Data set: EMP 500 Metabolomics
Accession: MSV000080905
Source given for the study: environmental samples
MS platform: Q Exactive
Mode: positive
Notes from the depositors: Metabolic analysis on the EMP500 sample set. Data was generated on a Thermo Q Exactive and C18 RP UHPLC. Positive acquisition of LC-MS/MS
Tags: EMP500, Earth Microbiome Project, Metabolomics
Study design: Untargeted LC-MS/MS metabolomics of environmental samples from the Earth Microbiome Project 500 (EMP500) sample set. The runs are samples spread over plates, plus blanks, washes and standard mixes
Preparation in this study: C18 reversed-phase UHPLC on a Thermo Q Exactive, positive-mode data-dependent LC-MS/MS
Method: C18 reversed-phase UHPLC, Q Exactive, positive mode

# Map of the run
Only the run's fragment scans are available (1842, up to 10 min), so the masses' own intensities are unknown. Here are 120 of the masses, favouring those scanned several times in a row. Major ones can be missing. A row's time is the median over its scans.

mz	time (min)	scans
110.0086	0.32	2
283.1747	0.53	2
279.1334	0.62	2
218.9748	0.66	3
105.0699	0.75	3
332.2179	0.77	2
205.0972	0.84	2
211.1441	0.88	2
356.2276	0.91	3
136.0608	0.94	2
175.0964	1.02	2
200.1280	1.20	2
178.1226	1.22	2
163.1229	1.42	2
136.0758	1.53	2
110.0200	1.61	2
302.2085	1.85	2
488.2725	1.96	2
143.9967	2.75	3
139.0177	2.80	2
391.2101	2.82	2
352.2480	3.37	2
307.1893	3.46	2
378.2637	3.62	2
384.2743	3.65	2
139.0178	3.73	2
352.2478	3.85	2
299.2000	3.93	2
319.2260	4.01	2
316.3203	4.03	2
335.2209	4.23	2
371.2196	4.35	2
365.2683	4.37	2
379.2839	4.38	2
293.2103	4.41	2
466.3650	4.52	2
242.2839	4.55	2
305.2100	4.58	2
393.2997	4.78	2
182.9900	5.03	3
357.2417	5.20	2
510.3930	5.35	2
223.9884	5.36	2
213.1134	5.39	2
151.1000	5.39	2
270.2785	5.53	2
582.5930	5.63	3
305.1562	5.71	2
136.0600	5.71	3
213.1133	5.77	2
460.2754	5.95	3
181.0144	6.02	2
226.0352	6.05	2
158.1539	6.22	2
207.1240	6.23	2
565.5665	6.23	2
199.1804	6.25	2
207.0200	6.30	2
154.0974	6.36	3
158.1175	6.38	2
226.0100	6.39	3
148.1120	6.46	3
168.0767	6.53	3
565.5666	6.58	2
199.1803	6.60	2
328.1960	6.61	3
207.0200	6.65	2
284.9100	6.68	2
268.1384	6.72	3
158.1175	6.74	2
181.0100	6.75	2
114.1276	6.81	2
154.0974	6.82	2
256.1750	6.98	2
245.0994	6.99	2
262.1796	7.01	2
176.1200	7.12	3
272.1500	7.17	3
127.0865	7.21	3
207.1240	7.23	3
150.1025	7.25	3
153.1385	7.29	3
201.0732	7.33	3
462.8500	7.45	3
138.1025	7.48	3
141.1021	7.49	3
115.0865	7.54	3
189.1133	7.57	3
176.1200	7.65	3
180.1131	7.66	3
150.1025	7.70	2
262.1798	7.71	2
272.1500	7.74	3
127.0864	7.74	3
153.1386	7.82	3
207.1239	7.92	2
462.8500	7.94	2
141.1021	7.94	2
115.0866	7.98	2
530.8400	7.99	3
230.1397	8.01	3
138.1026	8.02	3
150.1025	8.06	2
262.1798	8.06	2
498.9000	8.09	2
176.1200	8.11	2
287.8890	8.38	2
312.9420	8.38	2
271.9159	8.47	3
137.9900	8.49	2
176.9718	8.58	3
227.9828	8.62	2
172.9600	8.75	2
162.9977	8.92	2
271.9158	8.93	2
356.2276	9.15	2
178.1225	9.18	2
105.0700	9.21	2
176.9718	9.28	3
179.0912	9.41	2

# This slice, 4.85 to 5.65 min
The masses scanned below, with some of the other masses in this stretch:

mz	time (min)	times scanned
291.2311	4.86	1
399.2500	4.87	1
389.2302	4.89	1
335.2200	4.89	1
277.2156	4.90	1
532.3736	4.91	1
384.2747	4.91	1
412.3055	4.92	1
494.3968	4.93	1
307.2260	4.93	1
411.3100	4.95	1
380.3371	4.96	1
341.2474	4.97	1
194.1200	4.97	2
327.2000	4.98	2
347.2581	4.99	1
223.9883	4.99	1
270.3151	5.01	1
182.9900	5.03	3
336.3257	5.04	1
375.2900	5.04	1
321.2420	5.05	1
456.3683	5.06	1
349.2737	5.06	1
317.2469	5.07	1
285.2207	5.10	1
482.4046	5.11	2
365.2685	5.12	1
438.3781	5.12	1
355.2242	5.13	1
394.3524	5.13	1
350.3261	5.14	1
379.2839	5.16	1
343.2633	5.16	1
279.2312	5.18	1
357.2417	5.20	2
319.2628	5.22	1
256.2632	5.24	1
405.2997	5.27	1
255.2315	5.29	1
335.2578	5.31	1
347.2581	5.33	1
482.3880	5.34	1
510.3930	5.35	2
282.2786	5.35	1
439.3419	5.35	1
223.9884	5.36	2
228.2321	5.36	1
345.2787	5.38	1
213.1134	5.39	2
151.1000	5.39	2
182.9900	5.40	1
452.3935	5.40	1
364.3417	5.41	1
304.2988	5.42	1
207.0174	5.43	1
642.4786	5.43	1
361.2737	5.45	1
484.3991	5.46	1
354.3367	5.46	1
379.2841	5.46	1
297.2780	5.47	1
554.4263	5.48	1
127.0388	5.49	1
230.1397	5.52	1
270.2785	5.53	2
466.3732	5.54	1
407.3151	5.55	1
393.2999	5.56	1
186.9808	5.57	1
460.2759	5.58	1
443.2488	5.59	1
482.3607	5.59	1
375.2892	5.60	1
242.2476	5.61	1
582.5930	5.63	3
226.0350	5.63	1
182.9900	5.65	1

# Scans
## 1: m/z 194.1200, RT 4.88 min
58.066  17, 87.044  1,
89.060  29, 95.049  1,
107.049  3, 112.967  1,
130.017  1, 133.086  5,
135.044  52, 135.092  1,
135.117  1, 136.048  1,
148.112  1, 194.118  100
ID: Likely formula C11H15NO2 ([M+H]+, ion C11H16NO2+). (p = 0.82).
Ranked candidates for C11H15NO2 [M+H]+: Butyl 4-aminobenzoate, CCCCOC(=O)c1ccc(N)cc1 (0.20); pentyl pyridine-4-carboxylate, CCCCCOC(=O)c1ccncc1 (0.04); none of these (0.76)
Annotated peaks: 194.118 C11H16NO2+ precursor; 135.044 C8H7O2+ (C3H9N lost); 107.049 C7H7O+ (C4H9NO lost); 58.066 C3H8N+

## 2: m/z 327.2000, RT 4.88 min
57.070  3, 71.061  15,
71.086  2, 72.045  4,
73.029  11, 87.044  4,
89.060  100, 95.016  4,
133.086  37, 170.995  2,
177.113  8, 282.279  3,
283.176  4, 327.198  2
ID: Likely heptaethylene glycol, OCCOCCOCCOCCOCCOCCOCCO (C14H30O8, [M+H]+). (p = 0.73). Class: Organooxygen compounds.
Ranked candidates for C14H30O8 [M+H]+: heptaethylene glycol, OCCOCCOCCOCCOCCOCCOCCO (0.73); none of these (0.27)
Annotated peaks: 327.198 C14H31O8+ precursor; 177.113 C8H17O4+ from *CCOCCOCCOCCO; 133.086 C6H13O3+ from *CCOCCOCCO; 89.060 C4H9O2+ from *CCOCCO; 73.029 C3H5O2+

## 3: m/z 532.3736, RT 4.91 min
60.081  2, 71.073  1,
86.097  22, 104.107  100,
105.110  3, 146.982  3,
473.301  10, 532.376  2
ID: C26H56NO6P, seen as [M+Na]+: LPC O-18:0. The spectrum gives chain length, not branching or attachment site. Belongs to ether lysophosphatidylcholine.
Annotated peaks: 532.376 C26H56NNaO6P+ precursor; 473.301 C23H47NaO6P+ (C3H9N lost); 146.982 C2H5NaO4P+; 104.107 C5H14NO+; 86.097 C5H12N+; 60.081 C3H10N+

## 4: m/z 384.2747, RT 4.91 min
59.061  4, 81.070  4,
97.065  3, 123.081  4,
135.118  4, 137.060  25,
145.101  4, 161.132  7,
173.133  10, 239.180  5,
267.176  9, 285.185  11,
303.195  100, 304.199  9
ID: Likely formula C21H34O5 ([M+NH4]+, ion C21H38NO5+). (p = 0.95).
Annotated peaks: 303.195 C19H27O3+; 285.185 C19H25O2+; 267.176 C19H23O+; 239.180 C18H23+; 173.133 C13H17+; 161.132 C12H17+; 145.101 C11H13+; 137.060 C8H9O2+; 135.118 C10H15+

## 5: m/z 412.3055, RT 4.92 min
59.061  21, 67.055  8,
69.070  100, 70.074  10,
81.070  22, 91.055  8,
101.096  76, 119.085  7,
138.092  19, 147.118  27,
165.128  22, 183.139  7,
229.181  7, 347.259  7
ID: Best ion formula, uncertain: C23H42NO5+. (p = 0.76).
Annotated peaks: 347.259 C22H35O3+; 229.181 C13H25O3+; 183.139 C11H19O2+; 165.128 C11H17O+; 147.118 C11H15+; 138.092 C8H12NO+; 119.085 C9H11+; 101.096 C6H13O+; 91.055 C7H7+; 81.070 C6H9+; 69.070 C5H9+; 67.055 C5H7+

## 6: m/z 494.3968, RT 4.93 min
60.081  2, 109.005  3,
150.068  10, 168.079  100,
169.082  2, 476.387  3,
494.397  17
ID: Best ion formula, uncertain: C26H57NO5P+. (p = 0.84).
Annotated peaks: 494.397 C26H57NO5P+ precursor; 168.079 C5H15NO3P+

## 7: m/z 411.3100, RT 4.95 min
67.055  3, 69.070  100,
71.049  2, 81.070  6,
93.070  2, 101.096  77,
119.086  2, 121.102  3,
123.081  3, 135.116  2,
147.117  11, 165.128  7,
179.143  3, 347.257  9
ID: Best ion formula, uncertain: C24H43O5+. (p = 0.89).
Annotated peaks: 347.257 C22H35O3+; 165.128 C11H17O+; 147.117 C11H15+; 101.096 C6H13O+; 81.070 C6H9+; 69.070 C5H9+

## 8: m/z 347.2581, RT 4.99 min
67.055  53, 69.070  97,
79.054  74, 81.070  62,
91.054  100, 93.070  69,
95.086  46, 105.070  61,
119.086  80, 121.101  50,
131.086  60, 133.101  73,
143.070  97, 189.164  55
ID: Composition C22H35O3+; not identified further. (p = 1.00).
Annotated peaks: 189.164 C14H21+; 143.070 C7H11O3+; 133.101 C10H13+; 131.086 C10H11+; 121.101 C9H13+; 119.086 C9H11+; 105.070 C8H9+; 95.086 C7H11+; 93.070 C7H9+; 91.054 C7H7+; 81.070 C6H9+; 79.054 C6H7+; 69.070 C5H9+; 67.055 C5H7+

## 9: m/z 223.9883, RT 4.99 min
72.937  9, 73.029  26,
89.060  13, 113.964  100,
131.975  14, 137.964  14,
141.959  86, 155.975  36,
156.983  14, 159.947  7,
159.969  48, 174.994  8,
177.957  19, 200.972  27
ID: Reads as inorganic or metal-containing ion. (p = 0.80)

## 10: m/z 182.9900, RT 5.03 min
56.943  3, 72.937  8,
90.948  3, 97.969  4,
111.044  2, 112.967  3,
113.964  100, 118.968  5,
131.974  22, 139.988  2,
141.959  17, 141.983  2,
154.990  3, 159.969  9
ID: Reads as inorganic or metal-containing ion. (p = 0.80)

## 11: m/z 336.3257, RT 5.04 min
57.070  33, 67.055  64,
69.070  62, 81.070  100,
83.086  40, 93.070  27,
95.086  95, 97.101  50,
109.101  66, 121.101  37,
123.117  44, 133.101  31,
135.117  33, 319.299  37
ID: Composition C22H42NO+; not identified further. (p = 0.99).
Annotated peaks: 319.299 C22H39O+ (NH3 lost); 135.117 C10H15+; 133.101 C10H13+; 123.117 C9H15+; 121.101 C9H13+; 109.101 C8H13+; 97.101 C7H13+; 95.086 C7H11+; 93.070 C7H9+; 83.086 C6H11+; 81.070 C6H9+; 69.070 C5H9+; 67.055 C5H7+; 57.070 C4H9+

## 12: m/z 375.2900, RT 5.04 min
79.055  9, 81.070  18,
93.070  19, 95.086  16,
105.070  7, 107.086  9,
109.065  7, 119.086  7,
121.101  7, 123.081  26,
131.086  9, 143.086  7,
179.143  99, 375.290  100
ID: Composition C24H39O3+; not identified further. (p = 0.98).
Annotated peaks: 375.290 C24H39O3+ precursor; 179.143 C12H19O+; 143.086 C11H11+; 131.086 C10H11+; 123.081 C8H11O+; 121.101 C9H13+; 119.086 C9H11+; 109.065 C7H9O+; 107.086 C8H11+; 105.070 C8H9+; 95.086 C7H11+; 93.070 C7H9+; 81.070 C6H9+; 79.055 C6H7+

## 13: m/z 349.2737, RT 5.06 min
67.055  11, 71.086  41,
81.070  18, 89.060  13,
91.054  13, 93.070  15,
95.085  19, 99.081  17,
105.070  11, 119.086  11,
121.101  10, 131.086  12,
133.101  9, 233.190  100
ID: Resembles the [M+H]+ spectrum of FA 18:3;O (m/z 295.2268); the precursor differs by +C4H6. Ion C22H37O3+, neutral C22H36O3. The scaffold is a hypothesis.
Annotated peaks: 233.190 C16H25O+; 133.101 C10H13+; 131.086 C10H11+; 121.101 C9H13+; 119.086 C9H11+; 105.070 C8H9+; 99.081 C6H11O+; 95.085 C7H11+; 93.070 C7H9+; 91.054 C7H7+; 81.070 C6H9+; 71.086 C5H11+; 67.055 C5H7+

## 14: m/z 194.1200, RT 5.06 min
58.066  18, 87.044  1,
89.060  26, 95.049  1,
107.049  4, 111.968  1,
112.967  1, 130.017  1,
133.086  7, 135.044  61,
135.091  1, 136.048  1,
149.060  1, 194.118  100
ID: Likely formula C11H15NO2 ([M+H]+, ion C11H16NO2+). (p = 0.83).
Ranked candidates for C11H15NO2 [M+H]+: Butyl 4-aminobenzoate, CCCCOC(=O)c1ccc(N)cc1 (0.20); pentyl pyridine-4-carboxylate, CCCCCOC(=O)c1ccncc1 (0.04); none of these (0.76)
Annotated peaks: 194.118 C11H16NO2+ precursor; 135.044 C8H7O2+ (C3H9N lost); 107.049 C7H7O+ (C4H9NO lost); 58.066 C3H8N+

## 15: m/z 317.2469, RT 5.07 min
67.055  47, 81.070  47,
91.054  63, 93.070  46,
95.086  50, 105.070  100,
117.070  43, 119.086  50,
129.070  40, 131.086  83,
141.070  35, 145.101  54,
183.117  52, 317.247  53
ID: Composition C21H33O2+; not identified further. (p = 1.00).
Annotated peaks: 317.247 C21H33O2+ precursor; 145.101 C11H13+; 141.070 C11H9+; 131.086 C10H11+; 129.070 C10H9+; 119.086 C9H11+; 117.070 C9H9+; 105.070 C8H9+; 95.086 C7H11+; 93.070 C7H9+; 91.054 C7H7+; 81.070 C6H9+; 67.055 C5H7+

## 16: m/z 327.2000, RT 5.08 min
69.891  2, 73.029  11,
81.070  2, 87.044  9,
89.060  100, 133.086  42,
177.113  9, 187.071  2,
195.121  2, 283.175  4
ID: Likely heptaethylene glycol, OCCOCCOCCOCCOCCOCCOCCO (C14H30O8, [M+H]+). (p = 0.74). Class: Organooxygen compounds.
Ranked candidates for C14H30O8 [M+H]+: heptaethylene glycol, OCCOCCOCCOCCOCCOCCOCCO (0.74); none of these (0.26)
Annotated peaks: 283.175 C12H27O7+ (C2H4O lost); 177.113 C8H17O4+ from *CCOCCOCCOCCO; 133.086 C6H13O3+ from *CCOCCOCCO; 89.060 C4H9O2+ from *CCOCCO; 87.044 C4H7O2+; 73.029 C3H5O2+

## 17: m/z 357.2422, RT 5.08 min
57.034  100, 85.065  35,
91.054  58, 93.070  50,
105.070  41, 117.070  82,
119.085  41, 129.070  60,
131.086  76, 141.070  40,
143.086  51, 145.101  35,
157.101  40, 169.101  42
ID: Composition C23H33O3+; not identified further. (p = 1.00).
Annotated peaks: 169.101 C13H13+; 157.101 C12H13+; 145.101 C11H13+; 143.086 C11H11+; 141.070 C11H9+; 131.086 C10H11+; 129.070 C10H9+; 119.085 C9H11+; 117.070 C9H9+; 105.070 C8H9+; 93.070 C7H9+; 91.054 C7H7+; 85.065 C5H9O+; 57.034 C3H5O+

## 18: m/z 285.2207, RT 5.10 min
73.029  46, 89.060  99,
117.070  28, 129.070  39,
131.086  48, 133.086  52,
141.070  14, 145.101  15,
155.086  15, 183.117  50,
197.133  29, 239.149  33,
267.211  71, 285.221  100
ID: Composition C20H29O+; not identified further. (p = 1.00).
Annotated peaks: 285.221 C20H29O+ precursor; 267.211 C20H27+ (H2O lost); 197.133 C15H17+ (C5H12O lost); 183.117 C14H15+; 155.086 C12H11+; 145.101 C11H13+; 141.070 C11H9+; 131.086 C10H11+; 129.070 C10H9+; 117.070 C9H9+

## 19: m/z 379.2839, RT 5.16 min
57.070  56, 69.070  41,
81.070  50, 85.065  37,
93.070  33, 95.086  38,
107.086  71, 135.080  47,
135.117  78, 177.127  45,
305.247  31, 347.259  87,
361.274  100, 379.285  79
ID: Composition C23H39O4+; not identified further. (p = 0.99).
Annotated peaks: 379.285 C23H39O4+ precursor; 361.274 C23H37O3+ (H2O lost); 347.259 C22H35O3+ (CH4O lost); 305.247 C20H33O2+ (C3H6O2 lost); 177.127 C12H17O+; 135.117 C10H15+; 135.080 C9H11O+; 107.086 C8H11+; 95.086 C7H11+; 93.070 C7H9+; 85.065 C5H9O+; 81.070 C6H9+; 69.070 C5H9+; 57.070 C4H9+

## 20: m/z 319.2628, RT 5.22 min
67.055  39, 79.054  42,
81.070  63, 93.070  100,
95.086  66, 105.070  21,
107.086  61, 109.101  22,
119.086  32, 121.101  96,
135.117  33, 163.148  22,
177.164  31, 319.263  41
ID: A weak lead: FA 20:3;O methyl ester, C21H36O3, [M+H-H2O]+. (p = 0.73).
Annotated peaks: 319.263 C21H35O2+ precursor; 177.164 C13H21+; 163.148 C12H19+; 135.117 C10H15+; 121.101 C9H13+; 119.086 C9H11+; 109.101 C8H13+; 107.086 C8H11+; 105.070 C8H9+; 95.086 C7H11+; 93.070 C7H9+; 81.070 C6H9+; 79.054 C6H7+; 67.055 C5H7+

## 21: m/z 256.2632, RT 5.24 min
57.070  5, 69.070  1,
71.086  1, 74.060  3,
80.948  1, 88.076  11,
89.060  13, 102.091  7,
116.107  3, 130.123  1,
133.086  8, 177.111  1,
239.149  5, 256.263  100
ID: Composition C16H34NO+; not identified further. (p = 1.00).
Annotated peaks: 256.263 C16H34NO+ precursor; 130.123 C7H16NO+; 116.107 C6H14NO+; 102.091 C5H12NO+; 88.076 C4H10NO+; 74.060 C3H8NO+; 71.086 C5H11+; 69.070 C5H9+; 57.070 C4H9+

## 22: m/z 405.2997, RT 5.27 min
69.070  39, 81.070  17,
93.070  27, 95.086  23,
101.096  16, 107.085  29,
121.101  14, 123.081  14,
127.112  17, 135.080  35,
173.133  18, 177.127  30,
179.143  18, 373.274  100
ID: Composition C25H41O4+; not identified further. (p = 0.99).
Annotated peaks: 373.274 C24H37O3+ (CH4O lost); 179.143 C12H19O+; 177.127 C12H17O+; 173.133 C13H17+; 135.080 C9H11O+; 127.112 C8H15O+; 123.081 C8H11O+; 121.101 C9H13+; 107.085 C8H11+; 101.096 C6H13O+; 95.086 C7H11+; 93.070 C7H9+; 81.070 C6H9+; 69.070 C5H9+

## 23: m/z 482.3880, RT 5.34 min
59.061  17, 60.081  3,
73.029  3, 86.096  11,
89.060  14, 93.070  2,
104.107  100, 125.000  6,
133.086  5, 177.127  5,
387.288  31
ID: Small ions: 104.107 C5H14NO+, 89.060 C4H9O2+, 86.096 C5H12N+, 59.061 C2H7N2+. Possible markers: 104.107 (choline). No formula scored well. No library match.

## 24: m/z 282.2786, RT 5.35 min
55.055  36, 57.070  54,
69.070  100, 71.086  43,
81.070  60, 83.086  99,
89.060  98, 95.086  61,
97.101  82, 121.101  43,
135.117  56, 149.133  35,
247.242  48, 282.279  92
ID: Composition C18H36NO+; not identified further. (p = 1.00).
Annotated peaks: 282.279 C18H36NO+ precursor; 247.242 C18H31+ (H2O + NH3 lost); 149.133 C11H17+; 135.117 C10H15+; 121.101 C9H13+; 97.101 C7H13+; 95.086 C7H11+; 83.086 C6H11+; 81.070 C6H9+; 71.086 C5H11+; 69.070 C5H9+; 57.070 C4H9+; 55.055 C4H7+

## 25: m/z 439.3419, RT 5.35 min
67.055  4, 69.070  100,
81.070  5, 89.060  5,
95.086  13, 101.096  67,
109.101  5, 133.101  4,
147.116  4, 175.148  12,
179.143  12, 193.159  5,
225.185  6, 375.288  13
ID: Best ion formula, uncertain: C26H47O5+. Another ion of the same compound would help confirm this. (p = 0.59).
Annotated peaks: 375.288 C24H39O3+; 225.185 C14H25O2+; 193.159 C13H21O+; 179.143 C12H19O+; 175.148 C13H19+; 133.101 C10H13+; 109.101 C8H13+; 101.096 C6H13O+; 95.086 C7H11+; 81.070 C6H9+; 69.070 C5H9+; 67.055 C5H7+

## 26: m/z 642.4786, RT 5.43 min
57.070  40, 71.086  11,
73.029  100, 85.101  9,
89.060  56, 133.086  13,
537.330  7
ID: Likely formula C32H64O11 ([M+NH4]+, ion C32H68NO11+). (p = 0.97).
Ranked candidates for C32H64O11 [M+NH4]+: CCCCCCCCCCCCCOCCOCCOCCOCCOCCOCCOCCOCCOCCOC=O (in silico) (0.05); CCCCCCCCCCCCCC(=O)OCCOCCOCCOCCOCCOCCOCCOCCOCCO (0.04); CCCCCCCCCCCCOCCOCCOCCOCCOCCOCCOCCOCCOCCOC(C)=O (0.04); none of these (0.87)
Annotated peaks: 133.086 C6H13O3+; 89.060 C4H9O2+; 85.101 C6H13+; 73.029 C3H5O2+; 71.086 C5H11+; 57.070 C4H9+

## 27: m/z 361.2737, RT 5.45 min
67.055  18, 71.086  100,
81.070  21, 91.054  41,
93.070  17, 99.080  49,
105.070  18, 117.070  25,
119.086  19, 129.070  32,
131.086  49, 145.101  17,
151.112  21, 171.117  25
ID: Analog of Stenbolone acetate (CC(=O)OC1CCC2C3CCC4CC(=O)C(C)=CC4(C)C3CCC12C); mass difference +16.0313, +CH4. Likely C23H36O3, observed as [M+H]+. The link is tentative.
Annotated peaks: 171.117 C13H15+; 151.112 C10H15O+; 145.101 C11H13+; 131.086 C10H11+; 129.070 C10H9+; 119.086 C9H11+; 117.070 C9H9+; 105.070 C8H9+; 99.080 C6H11O+; 93.070 C7H9+; 91.054 C7H7+; 81.070 C6H9+; 71.086 C5H11+; 67.055 C5H7+

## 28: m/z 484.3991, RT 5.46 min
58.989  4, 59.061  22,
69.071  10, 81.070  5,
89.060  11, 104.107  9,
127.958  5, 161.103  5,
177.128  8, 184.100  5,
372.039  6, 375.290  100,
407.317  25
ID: Small ions: 104.107 C5H14NO+, 89.060 C4H9O2+, 69.071 C5H9+, 59.061 C2H7N2+. No formula scored well. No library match.

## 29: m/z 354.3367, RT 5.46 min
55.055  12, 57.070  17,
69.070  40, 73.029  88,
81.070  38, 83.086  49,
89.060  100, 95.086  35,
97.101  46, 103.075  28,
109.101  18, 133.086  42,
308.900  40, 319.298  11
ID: Composition C22H44NO2+; not identified further. (p = 0.93).
Annotated peaks: 319.298 C22H39O+ (H2O + NH3 lost); 109.101 C8H13+; 103.075 C5H11O2+; 97.101 C7H13+; 95.086 C7H11+; 83.086 C6H11+; 81.070 C6H9+; 73.029 C3H5O2+; 69.070 C5H9+; 57.070 C4H9+; 55.055 C4H7+

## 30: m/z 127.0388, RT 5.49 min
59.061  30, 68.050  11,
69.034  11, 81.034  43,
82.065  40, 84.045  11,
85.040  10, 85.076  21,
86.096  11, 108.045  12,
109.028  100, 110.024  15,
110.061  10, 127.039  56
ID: Losses from the precursor: H2O to 109.028, CH2O2 to 81.034. Small ions: 85.040 C3H5N2O+, 81.034 C5H5O+, 69.034 C4H5O+. No formula scored well. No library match.

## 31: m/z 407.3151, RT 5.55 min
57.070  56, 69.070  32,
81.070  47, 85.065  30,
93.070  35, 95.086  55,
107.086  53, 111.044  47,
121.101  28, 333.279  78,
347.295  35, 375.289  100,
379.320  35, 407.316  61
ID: Best ion formula, uncertain: C25H43O4+. (p = 0.53).
Annotated peaks: 407.316 C25H43O4+ precursor; 379.320 C24H43O3+ (CO lost); 375.289 C24H39O3+ (CH4O lost); 347.295 C23H39O2+ (C2H4O2 lost); 333.279 C22H37O2+ (C3H6O2 lost); 121.101 C9H13+; 111.044 C6H7O2+; 107.086 C8H11+; 95.086 C7H11+; 93.070 C7H9+; 85.065 C5H9O+; 81.070 C6H9+; 69.070 C5H9+; 57.070 C4H9+

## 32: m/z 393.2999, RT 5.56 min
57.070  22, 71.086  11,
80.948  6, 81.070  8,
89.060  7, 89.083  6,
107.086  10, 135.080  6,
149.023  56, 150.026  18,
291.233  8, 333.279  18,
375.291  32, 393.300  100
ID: Composition C24H41O4+; not identified further. (p = 1.00).
Annotated peaks: 393.300 C24H41O4+ precursor; 375.291 C24H39O3+ (H2O lost); 333.279 C22H37O2+ (C2H4O2 lost); 291.233 C19H31O2+; 149.023 C8H5O3+; 135.080 C9H11O+; 107.086 C8H11+; 81.070 C6H9+; 71.086 C5H11+; 57.070 C4H9+

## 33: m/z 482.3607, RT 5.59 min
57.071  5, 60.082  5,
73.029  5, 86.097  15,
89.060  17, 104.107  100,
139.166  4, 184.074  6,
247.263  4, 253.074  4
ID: A weak lead: LPC O-16:0, C24H52NO6P, [M+H]+. (p = 0.67).
Annotated peaks: 184.074 C5H15NO4P+; 104.107 C5H14NO+; 86.097 C5H12N+; 73.029 C3H5O2+; 60.082 C3H10N+; 57.071 C4H9+

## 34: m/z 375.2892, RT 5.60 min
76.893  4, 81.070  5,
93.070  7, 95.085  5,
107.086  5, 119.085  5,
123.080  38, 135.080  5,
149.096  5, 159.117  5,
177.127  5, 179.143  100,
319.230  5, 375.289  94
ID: Composition C24H39O3+; not identified further. (p = 0.98).
Annotated peaks: 375.289 C24H39O3+ precursor; 179.143 C12H19O+; 177.127 C12H17O+; 159.117 C12H15+; 149.096 C10H13O+; 135.080 C9H11O+; 123.080 C8H11O+; 119.085 C9H11+; 107.086 C8H11+; 95.085 C7H11+; 93.070 C7H9+; 81.070 C6H9+

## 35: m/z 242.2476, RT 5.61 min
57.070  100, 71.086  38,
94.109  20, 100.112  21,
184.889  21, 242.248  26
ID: Composition C15H32NO+; not identified further. (p = 0.98).
Ranked candidates for C15H31NO [M+H]+: octapinol, CCCC(CCC)CC1CCN(CCO)CC1 (0.28); N-tridecylacetamide, CCCCCCCCCCCCCNC(C)=O (0.11); none of these (0.61)
Annotated peaks: 242.248 C15H32NO+ precursor; 100.112 C6H14N+; 71.086 C5H11+; 57.070 C4H9+

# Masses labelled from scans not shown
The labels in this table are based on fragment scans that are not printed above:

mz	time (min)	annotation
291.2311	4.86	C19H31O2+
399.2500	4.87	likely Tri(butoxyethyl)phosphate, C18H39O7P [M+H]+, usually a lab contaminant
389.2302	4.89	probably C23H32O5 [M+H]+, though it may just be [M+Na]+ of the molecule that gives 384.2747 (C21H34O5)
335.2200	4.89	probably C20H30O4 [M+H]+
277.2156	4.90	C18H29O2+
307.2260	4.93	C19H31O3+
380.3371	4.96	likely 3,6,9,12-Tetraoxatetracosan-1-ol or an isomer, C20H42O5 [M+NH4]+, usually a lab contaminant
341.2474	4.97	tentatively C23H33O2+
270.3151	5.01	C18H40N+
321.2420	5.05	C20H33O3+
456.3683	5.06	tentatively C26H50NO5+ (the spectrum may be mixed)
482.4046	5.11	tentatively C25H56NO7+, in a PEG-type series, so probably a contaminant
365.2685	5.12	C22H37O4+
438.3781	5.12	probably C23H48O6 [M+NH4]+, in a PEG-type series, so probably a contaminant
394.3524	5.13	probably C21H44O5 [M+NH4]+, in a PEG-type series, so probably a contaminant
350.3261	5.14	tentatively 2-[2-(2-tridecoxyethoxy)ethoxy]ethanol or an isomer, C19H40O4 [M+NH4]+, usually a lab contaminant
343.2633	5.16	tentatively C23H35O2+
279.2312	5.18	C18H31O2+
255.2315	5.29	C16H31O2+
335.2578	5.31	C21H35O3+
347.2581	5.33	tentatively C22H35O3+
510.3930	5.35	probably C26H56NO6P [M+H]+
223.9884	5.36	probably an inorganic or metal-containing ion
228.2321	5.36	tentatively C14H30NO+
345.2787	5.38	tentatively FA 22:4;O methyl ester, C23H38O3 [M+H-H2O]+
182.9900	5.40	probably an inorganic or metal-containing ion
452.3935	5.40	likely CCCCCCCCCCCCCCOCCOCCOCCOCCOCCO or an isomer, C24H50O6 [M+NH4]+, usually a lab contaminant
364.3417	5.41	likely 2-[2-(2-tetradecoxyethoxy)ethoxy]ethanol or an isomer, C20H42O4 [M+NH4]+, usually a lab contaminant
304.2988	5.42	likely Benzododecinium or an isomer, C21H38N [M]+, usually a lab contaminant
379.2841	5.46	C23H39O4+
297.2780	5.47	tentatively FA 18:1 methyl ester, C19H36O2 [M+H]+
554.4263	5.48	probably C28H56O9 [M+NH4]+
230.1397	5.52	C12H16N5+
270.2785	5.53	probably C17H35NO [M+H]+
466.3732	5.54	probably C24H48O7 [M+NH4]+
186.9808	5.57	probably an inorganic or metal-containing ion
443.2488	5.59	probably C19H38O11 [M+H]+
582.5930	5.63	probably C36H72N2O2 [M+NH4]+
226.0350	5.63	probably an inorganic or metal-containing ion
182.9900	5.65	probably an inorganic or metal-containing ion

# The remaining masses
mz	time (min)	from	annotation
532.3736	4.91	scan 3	putatively LPC O-18:0, C26H56NO6P [M+Na]+
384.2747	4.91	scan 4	probably C21H34O5 [M+NH4]+
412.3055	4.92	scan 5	tentatively C23H42NO5+
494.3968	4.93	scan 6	tentatively C26H57NO5P+
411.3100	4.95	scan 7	tentatively C24H43O5+
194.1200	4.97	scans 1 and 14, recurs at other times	probably C11H15NO2 [M+H]+ (perhaps background, or a peak's tail)
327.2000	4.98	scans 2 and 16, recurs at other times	likely heptaethylene glycol, C14H30O8 [M+H]+, usually a lab contaminant (perhaps background, or a peak's tail)
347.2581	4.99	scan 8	C22H35O3+
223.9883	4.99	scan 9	probably an inorganic or metal-containing ion
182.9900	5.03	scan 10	probably an inorganic or metal-containing ion
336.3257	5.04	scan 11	C22H42NO+
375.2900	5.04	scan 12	C24H39O3+
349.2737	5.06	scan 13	probably C22H36O3 [M+H]+
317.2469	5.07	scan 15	C21H33O2+
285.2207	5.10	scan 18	C20H29O+
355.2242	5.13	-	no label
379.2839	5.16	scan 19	C23H39O4+
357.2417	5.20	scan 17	C23H33O3+
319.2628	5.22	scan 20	tentatively FA 20:3;O methyl ester, C21H36O3 [M+H-H2O]+
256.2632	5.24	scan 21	C16H34NO+
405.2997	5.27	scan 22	C25H41O4+
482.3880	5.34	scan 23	no label
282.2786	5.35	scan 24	C18H36NO+
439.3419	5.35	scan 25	tentatively C26H47O5+
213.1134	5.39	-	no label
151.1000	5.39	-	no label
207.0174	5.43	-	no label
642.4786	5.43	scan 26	probably C32H64O11 [M+NH4]+
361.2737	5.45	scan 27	probably C23H36O3 [M+H]+
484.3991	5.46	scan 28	no label
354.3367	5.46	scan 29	C22H44NO2+
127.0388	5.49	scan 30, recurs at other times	no label (perhaps background, or a peak's tail)
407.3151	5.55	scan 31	tentatively C25H43O4+
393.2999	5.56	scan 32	C24H41O4+
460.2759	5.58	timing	probably [M+NH4]+ of the molecule that gives 443.2488 (C19H38O11)
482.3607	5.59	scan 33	tentatively LPC O-16:0, C24H52NO6P [M+H]+
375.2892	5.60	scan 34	C24H39O3+
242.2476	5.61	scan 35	C15H32NO+

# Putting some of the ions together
- At 5.59 min, 2 masses probably come from one molecule, C19H38O11: 443.2488 [M+H]+ and 460.2759 [M+NH4]+.